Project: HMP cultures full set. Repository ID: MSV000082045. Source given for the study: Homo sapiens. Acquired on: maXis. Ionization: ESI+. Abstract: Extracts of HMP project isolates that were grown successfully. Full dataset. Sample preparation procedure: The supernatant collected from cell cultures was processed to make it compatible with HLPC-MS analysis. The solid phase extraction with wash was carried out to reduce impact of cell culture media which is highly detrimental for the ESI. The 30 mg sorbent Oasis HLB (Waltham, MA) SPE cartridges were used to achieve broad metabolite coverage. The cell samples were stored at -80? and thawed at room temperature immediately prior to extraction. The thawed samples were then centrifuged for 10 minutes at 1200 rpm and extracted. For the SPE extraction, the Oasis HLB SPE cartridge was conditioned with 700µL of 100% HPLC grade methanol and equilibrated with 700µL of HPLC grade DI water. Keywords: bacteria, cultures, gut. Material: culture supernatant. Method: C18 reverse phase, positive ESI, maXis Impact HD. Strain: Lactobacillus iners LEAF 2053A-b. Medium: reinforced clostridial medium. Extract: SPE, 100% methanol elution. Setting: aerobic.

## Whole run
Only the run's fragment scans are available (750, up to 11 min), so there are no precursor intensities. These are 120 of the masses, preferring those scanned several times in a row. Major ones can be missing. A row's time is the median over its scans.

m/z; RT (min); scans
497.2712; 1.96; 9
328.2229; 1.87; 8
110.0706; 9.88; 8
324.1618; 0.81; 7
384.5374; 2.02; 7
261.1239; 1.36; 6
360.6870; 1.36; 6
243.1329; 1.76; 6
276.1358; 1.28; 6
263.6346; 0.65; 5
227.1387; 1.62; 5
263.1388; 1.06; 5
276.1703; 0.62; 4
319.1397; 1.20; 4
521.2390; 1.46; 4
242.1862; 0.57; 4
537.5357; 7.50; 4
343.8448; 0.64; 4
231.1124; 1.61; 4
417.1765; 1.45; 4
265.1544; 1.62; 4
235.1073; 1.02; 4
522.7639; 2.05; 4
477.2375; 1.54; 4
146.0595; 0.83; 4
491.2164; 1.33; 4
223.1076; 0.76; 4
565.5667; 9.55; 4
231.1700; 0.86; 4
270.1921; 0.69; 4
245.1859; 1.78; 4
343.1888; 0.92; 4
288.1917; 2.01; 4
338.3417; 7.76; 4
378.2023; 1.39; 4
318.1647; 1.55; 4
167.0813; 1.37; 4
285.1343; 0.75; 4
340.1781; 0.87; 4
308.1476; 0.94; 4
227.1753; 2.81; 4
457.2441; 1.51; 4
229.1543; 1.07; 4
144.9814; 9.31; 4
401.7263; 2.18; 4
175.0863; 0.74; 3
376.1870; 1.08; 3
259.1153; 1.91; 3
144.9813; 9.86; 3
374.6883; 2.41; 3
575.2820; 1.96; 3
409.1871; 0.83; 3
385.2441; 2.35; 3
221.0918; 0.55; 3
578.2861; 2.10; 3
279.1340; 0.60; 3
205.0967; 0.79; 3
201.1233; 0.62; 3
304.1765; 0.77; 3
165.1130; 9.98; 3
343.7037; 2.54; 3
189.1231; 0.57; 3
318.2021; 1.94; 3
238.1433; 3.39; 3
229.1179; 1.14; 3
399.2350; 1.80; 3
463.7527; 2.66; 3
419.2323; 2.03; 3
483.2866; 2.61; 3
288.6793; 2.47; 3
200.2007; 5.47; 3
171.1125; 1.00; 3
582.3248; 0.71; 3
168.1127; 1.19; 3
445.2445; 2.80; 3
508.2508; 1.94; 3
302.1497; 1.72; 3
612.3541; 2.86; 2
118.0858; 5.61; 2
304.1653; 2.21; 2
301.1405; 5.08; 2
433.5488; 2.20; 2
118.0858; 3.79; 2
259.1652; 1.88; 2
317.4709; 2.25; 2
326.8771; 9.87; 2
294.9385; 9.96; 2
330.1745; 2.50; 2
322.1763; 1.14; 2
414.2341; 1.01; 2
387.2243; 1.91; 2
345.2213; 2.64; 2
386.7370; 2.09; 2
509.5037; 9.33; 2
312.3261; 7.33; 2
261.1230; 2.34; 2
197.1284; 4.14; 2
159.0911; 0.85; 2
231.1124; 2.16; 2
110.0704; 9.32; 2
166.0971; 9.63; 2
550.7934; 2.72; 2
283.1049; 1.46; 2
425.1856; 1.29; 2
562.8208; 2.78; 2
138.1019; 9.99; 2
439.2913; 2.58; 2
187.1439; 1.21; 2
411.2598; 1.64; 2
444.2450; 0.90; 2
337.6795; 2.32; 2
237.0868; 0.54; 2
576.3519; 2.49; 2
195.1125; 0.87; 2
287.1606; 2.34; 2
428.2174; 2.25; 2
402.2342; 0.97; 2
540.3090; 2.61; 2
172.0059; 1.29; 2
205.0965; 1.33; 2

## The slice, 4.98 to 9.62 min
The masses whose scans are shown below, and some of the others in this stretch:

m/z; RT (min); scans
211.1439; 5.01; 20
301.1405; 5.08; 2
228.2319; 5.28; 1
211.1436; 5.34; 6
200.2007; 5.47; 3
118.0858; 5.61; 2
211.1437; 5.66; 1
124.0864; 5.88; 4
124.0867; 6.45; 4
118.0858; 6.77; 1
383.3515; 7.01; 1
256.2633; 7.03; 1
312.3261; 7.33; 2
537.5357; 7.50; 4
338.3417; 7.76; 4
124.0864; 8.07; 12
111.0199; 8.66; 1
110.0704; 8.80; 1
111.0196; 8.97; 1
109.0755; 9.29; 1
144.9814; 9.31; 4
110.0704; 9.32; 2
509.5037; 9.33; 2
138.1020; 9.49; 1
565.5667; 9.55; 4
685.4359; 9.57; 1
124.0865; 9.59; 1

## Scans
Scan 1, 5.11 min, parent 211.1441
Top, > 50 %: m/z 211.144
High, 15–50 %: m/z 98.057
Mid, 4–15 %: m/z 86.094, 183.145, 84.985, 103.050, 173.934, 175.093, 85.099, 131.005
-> Ion C11H19N2O2+, likely [M+H]+ of C11H18N2O2; structure open.

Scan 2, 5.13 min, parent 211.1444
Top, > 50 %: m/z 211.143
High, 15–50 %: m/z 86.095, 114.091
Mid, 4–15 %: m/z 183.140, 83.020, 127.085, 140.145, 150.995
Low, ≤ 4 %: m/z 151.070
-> Ion C11H19N2O2+, likely [M+H]+ of C11H18N2O2; structure open. (p = 0.85).
Annotated peaks: 86.095 = C5H12N+; 114.091 = C6H12NO+ (C5H7NO lost); 127.085 = C6H11N2O+ (C5H8O lost); 211.143 = C11H19N2O2+ (precursor)

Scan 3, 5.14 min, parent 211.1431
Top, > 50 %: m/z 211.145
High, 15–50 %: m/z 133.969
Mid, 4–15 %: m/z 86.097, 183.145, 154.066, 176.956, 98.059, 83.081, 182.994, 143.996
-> The ion is C11H19N2O2+. A better scan would help confirm this.

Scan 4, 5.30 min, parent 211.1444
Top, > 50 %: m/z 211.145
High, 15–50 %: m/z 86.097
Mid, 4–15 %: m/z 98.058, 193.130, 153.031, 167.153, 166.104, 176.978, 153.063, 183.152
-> Ion C11H19N2O2+, likely [M+H]+ of C11H18N2O2; structure open.

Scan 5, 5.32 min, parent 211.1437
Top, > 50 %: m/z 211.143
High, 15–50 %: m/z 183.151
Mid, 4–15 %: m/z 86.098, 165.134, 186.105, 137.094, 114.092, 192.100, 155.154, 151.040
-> Ion C11H19N2O2+, likely [M+H]+ of C11H18N2O2; structure open.

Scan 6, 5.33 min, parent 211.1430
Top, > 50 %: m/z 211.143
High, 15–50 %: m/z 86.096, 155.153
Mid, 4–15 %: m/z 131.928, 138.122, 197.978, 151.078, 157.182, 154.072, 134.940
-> Tentatively Cyclo(proline-leucine), CC(C)CC1NC(=O)C2CCCN2C1=O or a related isomer (C11H18N2O2, [M+H]+).

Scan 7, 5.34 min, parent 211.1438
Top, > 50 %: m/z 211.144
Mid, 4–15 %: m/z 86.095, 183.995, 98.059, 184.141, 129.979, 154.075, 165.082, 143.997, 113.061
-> Ion C11H19N2O2+, likely [M+H]+ of C11H18N2O2; structure open.

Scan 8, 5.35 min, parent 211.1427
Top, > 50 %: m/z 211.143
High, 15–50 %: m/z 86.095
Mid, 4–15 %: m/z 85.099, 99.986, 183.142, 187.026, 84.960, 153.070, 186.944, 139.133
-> The ion is C11H19N2O2+. A better scan would help confirm this.

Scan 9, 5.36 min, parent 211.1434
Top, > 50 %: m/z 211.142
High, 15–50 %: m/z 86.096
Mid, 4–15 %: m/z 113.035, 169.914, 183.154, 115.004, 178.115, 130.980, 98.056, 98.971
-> Ion C11H19N2O2+, likely [M+H]+ of C11H18N2O2; structure open.

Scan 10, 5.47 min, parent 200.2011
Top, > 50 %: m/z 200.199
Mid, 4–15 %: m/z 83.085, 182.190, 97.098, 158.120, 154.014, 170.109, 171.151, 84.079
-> Ion C12H26NO+, likely [M+H]+ of C12H25NO; structure open.

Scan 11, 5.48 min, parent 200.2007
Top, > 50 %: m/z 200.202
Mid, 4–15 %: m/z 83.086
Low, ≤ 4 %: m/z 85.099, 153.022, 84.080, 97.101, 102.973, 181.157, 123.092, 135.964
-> Small ions: 97.101 C7H13+, 84.080 C5H10N+, 83.086 C6H11+. Often a marker: 84.080 (lysine or pipecolate immonium); isomers are possible.

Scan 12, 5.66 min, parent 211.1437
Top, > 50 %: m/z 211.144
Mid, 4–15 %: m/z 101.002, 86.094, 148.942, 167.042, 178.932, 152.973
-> Ion formula probably C11H19N2O2+.

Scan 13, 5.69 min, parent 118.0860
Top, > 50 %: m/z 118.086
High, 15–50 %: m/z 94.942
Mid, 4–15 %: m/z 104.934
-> Ion formula probably C5H12NO2+. A better scan would help confirm this.

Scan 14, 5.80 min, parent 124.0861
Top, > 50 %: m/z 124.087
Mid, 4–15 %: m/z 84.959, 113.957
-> The ion is C6H10N3+. A better scan would help confirm this.

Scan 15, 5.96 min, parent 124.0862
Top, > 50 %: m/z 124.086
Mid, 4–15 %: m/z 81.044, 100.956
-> Ion C6H10N3+, likely [M+H]+ of C6H9N3; structure open. A better scan would help confirm this. (p = 0.82).
Annotated peaks: 81.044 = C4H5N2+ (C2H5N lost); 124.086 = C6H10N3+ (precursor)
Ranked candidates for C6H9N3 [M+H]+: NC1CC1c1cnc[nH]1: 0.07; Ampyzine, CN(C)c1cnccn1: 0.04; 5-(aziridin-2-ylmethyl)-1H-imidazole, c1ncc(CC2CN2)[nH]1: 0.03; something else: 0.86

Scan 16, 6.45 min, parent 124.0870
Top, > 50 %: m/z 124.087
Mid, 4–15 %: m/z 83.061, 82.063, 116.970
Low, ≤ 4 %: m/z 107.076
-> Ion formula probably C6H10N3+. A better scan would help confirm this.

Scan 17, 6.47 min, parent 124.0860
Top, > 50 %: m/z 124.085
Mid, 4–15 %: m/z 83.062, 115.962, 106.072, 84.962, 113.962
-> Ion formula probably C6H10N3+. A better scan would help confirm this.

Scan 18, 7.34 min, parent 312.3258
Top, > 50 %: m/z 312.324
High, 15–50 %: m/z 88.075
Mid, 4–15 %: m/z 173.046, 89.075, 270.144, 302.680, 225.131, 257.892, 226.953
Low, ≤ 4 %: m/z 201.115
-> Ion formula probably C20H42NO+.

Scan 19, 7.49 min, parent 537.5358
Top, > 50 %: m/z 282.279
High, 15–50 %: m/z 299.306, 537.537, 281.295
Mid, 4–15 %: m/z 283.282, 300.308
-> Tentatively N-[2-(hexadecanoylamino)ethyl]hexadecanamide, CCCCCCCCCCCCCCCC(=O)NCCNC(=O)CCCCCCCCCCCCCCC or a related isomer (C34H68N2O2, [M+H]+). (p = 0.68). Likely class: Fatty Acyls.
Annotated peaks: 281.295 = C18H37N2+; 282.279 = C18H36NO+; 299.306 = C18H39N2O+; 537.537 = C34H69N2O2+ (precursor)

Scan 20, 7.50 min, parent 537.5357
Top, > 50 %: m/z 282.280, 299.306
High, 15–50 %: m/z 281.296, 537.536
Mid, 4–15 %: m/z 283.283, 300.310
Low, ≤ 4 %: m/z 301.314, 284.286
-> The ion is C34H69N2O2+. A better scan would help confirm this.

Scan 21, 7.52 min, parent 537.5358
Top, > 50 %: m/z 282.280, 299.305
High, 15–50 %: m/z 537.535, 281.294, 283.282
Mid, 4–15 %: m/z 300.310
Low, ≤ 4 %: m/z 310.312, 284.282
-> Tentatively N-[2-(hexadecanoylamino)ethyl]hexadecanamide, CCCCCCCCCCCCCCCC(=O)NCCNC(=O)CCCCCCCCCCCCCCC or a related isomer (C34H68N2O2, [M+H]+). (p = 0.67).
Annotated peaks: 281.294 = C18H37N2+; 282.280 = C18H36NO+; 299.305 = C18H39N2O+; 537.535 = C34H69N2O2+ (precursor)

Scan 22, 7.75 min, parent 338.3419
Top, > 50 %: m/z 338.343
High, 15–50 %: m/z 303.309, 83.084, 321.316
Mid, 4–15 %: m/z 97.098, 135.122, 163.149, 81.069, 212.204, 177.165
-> Unassigned.

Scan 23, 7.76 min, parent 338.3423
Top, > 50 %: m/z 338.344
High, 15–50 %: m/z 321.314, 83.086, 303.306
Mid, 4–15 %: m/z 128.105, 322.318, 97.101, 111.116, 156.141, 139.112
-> Precursor loses NH3 to 321.314. Small ions: 111.116 C8H15+, 97.101 C7H13+, 83.086 C6H11+.

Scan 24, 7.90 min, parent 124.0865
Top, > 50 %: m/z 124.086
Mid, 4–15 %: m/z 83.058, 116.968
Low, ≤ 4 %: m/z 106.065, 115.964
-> Ion formula probably C6H10N3+.

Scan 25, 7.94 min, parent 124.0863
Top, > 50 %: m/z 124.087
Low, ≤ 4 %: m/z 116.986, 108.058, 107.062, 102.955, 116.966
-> Ion formula probably C6H10N3+.

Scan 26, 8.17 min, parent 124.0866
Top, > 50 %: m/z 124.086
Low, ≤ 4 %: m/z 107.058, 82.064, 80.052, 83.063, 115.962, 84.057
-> The ion is C6H10N3+.

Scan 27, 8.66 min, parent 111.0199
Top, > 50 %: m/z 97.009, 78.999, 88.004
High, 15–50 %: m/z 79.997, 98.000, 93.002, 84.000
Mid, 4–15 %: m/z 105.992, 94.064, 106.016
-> Ion formula probably C2H8O3P+. A better scan would help confirm this. Some main peaks are unassigned, so the spectrum may be mixed.

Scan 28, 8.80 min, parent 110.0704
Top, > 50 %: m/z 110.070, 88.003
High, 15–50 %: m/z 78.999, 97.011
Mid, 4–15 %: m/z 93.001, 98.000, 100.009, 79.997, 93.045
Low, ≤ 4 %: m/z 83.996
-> Ion formula probably C5H8N3+. A better scan would help confirm this.

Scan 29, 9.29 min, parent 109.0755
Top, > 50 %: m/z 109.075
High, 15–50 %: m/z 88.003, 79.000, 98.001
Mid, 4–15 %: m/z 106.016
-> Ion formula probably C6H9N2+. A better scan would help confirm this.

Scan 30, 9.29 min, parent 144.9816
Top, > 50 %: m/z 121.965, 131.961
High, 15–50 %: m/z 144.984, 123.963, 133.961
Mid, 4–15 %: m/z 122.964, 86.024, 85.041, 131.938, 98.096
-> Likely inorganic or metal-containing ion. (p = 0.80)

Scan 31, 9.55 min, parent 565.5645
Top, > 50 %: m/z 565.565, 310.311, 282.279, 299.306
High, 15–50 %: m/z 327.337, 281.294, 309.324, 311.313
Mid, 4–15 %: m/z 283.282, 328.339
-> Likely N-[2-(hexadecanoylamino)ethyl]octadecanamide, CCCCCCCCCCCCCCCCCC(=O)NCCNC(=O)CCCCCCCCCCCCCCC or a close isomer (C36H72N2O2, [M+H]+). (p = 0.73). Likely class: Fatty Acyls.
Annotated peaks: 281.294 = C18H37N2+; 282.279 = C18H36NO+; 299.306 = C18H39N2O+; 309.324 = C20H41N2+; 310.311 = C20H40NO+; 327.337 = C20H43N2O+; 565.565 = C36H73N2O2+ (precursor)

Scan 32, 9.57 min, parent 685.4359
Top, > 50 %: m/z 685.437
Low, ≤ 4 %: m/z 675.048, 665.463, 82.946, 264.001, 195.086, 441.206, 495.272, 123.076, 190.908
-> Ion formula probably C42H63NaO4P+. A better scan would help confirm this.

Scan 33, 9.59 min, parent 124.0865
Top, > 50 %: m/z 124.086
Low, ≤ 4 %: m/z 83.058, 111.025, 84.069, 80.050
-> Ion formula probably C6H10N3+.

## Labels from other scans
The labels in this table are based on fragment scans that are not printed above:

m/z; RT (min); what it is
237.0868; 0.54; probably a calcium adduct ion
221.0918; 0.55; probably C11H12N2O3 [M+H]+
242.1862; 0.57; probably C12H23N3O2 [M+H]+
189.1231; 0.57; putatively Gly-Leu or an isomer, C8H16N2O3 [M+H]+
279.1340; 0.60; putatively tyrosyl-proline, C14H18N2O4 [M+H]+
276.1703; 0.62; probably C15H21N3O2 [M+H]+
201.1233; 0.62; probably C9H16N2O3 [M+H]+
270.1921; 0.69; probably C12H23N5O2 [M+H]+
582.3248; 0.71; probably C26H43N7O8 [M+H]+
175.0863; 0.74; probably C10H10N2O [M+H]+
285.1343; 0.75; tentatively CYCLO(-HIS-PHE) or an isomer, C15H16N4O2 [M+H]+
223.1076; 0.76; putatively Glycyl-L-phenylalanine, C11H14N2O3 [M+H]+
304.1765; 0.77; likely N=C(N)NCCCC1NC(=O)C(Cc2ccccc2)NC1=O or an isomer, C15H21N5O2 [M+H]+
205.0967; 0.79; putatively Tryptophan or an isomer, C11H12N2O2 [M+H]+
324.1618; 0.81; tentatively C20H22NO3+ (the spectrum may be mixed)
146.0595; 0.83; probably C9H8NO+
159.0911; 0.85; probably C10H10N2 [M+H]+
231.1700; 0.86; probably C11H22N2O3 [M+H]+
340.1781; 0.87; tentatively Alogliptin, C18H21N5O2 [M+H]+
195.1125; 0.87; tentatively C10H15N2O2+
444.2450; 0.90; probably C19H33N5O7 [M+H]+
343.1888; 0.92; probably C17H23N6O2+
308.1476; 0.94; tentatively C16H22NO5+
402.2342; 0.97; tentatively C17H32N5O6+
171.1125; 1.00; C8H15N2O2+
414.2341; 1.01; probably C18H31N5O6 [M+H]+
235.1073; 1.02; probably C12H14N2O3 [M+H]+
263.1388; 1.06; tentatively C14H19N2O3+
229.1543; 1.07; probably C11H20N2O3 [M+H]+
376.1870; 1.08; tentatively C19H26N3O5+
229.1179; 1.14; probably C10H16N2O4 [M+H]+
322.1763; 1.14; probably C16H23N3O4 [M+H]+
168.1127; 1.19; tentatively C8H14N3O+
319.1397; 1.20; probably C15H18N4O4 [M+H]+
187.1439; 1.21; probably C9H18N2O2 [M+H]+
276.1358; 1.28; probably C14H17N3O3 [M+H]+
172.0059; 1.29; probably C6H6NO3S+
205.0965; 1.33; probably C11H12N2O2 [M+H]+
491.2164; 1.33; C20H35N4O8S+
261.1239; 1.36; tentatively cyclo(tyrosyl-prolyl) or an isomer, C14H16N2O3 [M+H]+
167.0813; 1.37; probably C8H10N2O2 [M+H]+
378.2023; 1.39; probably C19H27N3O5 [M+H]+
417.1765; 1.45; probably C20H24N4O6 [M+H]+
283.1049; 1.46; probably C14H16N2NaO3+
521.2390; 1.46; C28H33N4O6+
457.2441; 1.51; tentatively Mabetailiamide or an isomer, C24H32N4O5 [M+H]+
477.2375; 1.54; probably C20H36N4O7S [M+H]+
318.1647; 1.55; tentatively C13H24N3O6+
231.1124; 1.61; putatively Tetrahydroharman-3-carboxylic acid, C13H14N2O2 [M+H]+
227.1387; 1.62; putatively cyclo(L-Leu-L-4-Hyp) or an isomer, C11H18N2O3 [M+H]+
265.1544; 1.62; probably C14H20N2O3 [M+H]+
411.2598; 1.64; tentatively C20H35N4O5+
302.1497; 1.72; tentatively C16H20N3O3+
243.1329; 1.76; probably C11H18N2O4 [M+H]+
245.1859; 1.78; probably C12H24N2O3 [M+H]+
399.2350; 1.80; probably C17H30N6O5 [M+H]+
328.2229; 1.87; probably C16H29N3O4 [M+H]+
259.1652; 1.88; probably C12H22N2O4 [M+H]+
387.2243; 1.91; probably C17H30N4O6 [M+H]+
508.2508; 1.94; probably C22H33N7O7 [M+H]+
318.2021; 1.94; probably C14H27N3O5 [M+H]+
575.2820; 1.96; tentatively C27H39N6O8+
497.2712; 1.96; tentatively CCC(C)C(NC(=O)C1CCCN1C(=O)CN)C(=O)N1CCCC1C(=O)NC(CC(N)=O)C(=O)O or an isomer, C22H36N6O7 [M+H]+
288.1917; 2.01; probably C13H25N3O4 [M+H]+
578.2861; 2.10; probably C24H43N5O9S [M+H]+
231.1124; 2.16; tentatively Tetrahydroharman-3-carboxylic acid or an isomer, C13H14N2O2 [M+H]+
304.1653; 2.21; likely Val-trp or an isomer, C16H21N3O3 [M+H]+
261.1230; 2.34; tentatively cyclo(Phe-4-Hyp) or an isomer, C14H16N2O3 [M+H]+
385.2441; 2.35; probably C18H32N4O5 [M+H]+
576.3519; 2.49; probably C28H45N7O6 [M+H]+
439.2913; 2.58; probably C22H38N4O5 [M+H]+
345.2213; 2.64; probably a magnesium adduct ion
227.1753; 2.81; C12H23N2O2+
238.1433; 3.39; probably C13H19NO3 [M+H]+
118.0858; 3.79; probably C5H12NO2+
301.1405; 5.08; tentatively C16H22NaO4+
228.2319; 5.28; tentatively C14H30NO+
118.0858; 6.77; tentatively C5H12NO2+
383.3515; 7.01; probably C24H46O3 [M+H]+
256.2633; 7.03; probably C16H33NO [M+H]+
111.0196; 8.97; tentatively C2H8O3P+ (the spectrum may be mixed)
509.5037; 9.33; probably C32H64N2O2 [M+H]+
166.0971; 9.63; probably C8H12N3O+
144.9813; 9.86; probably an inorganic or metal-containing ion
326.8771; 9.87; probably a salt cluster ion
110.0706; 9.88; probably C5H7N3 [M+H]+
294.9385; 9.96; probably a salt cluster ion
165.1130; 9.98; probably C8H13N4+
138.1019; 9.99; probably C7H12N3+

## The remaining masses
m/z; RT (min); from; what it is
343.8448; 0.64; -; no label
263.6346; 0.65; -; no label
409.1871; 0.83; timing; probably [2M+H]+ of the molecule that gives 205.0967 (putatively Tryptophan or an isomer)
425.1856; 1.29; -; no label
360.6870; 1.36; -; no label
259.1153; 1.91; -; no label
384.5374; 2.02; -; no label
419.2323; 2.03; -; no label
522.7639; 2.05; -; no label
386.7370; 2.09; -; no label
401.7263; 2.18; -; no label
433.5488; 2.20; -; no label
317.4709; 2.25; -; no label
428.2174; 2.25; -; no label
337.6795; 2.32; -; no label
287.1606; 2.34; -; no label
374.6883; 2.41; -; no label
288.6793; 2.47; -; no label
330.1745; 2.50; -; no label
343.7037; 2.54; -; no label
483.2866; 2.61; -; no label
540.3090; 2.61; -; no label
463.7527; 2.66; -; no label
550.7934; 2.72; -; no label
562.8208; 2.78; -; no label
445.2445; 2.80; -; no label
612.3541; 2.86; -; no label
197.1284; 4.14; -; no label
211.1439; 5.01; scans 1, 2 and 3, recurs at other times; probably C11H18N2O2 [M+H]+ (perhaps background, or a peak's tail)
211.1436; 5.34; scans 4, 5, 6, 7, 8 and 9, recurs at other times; tentatively Cyclo(proline-leucine) or an isomer, C11H18N2O2 [M+H]+ (perhaps background, or a peak's tail)
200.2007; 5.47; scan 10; probably C12H25NO [M+H]+
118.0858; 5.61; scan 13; tentatively C5H12NO2+
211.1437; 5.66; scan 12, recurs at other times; tentatively C11H19N2O2+ (perhaps background, or a peak's tail)
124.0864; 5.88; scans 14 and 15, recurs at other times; probably C6H9N3 [M+H]+ (perhaps background, or a peak's tail)
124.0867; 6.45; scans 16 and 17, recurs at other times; tentatively C6H10N3+ (perhaps background, or a peak's tail)
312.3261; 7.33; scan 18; tentatively C20H42NO+
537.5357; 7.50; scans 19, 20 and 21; tentatively N-[2-(hexadecanoylamino)ethyl]hexadecanamide or an isomer, C34H68N2O2 [M+H]+, usually a lab contaminant
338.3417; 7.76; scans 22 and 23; no label
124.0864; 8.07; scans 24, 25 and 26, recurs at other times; tentatively C6H10N3+ (perhaps background, or a peak's tail)
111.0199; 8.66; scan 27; tentatively C2H8O3P+ (the spectrum may be mixed)
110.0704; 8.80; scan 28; tentatively C5H8N3+
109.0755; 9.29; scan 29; tentatively C6H9N2+
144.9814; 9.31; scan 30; probably an inorganic or metal-containing ion
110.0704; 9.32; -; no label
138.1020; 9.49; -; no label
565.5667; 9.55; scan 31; likely N-[2-(hexadecanoylamino)ethyl]octadecanamide or an isomer, C36H72N2O2 [M+H]+, usually a lab contaminant
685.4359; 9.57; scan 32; tentatively C42H63NaO4P+
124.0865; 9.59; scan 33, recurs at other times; tentatively C6H10N3+ (perhaps background, or a peak's tail)

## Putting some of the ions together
- At 0.79 min, 2 masses probably come from one molecule, putatively Tryptophan or an isomer (C11H12N2O2): 205.0967 [M+H]+ and 409.1871 [2M+H]+.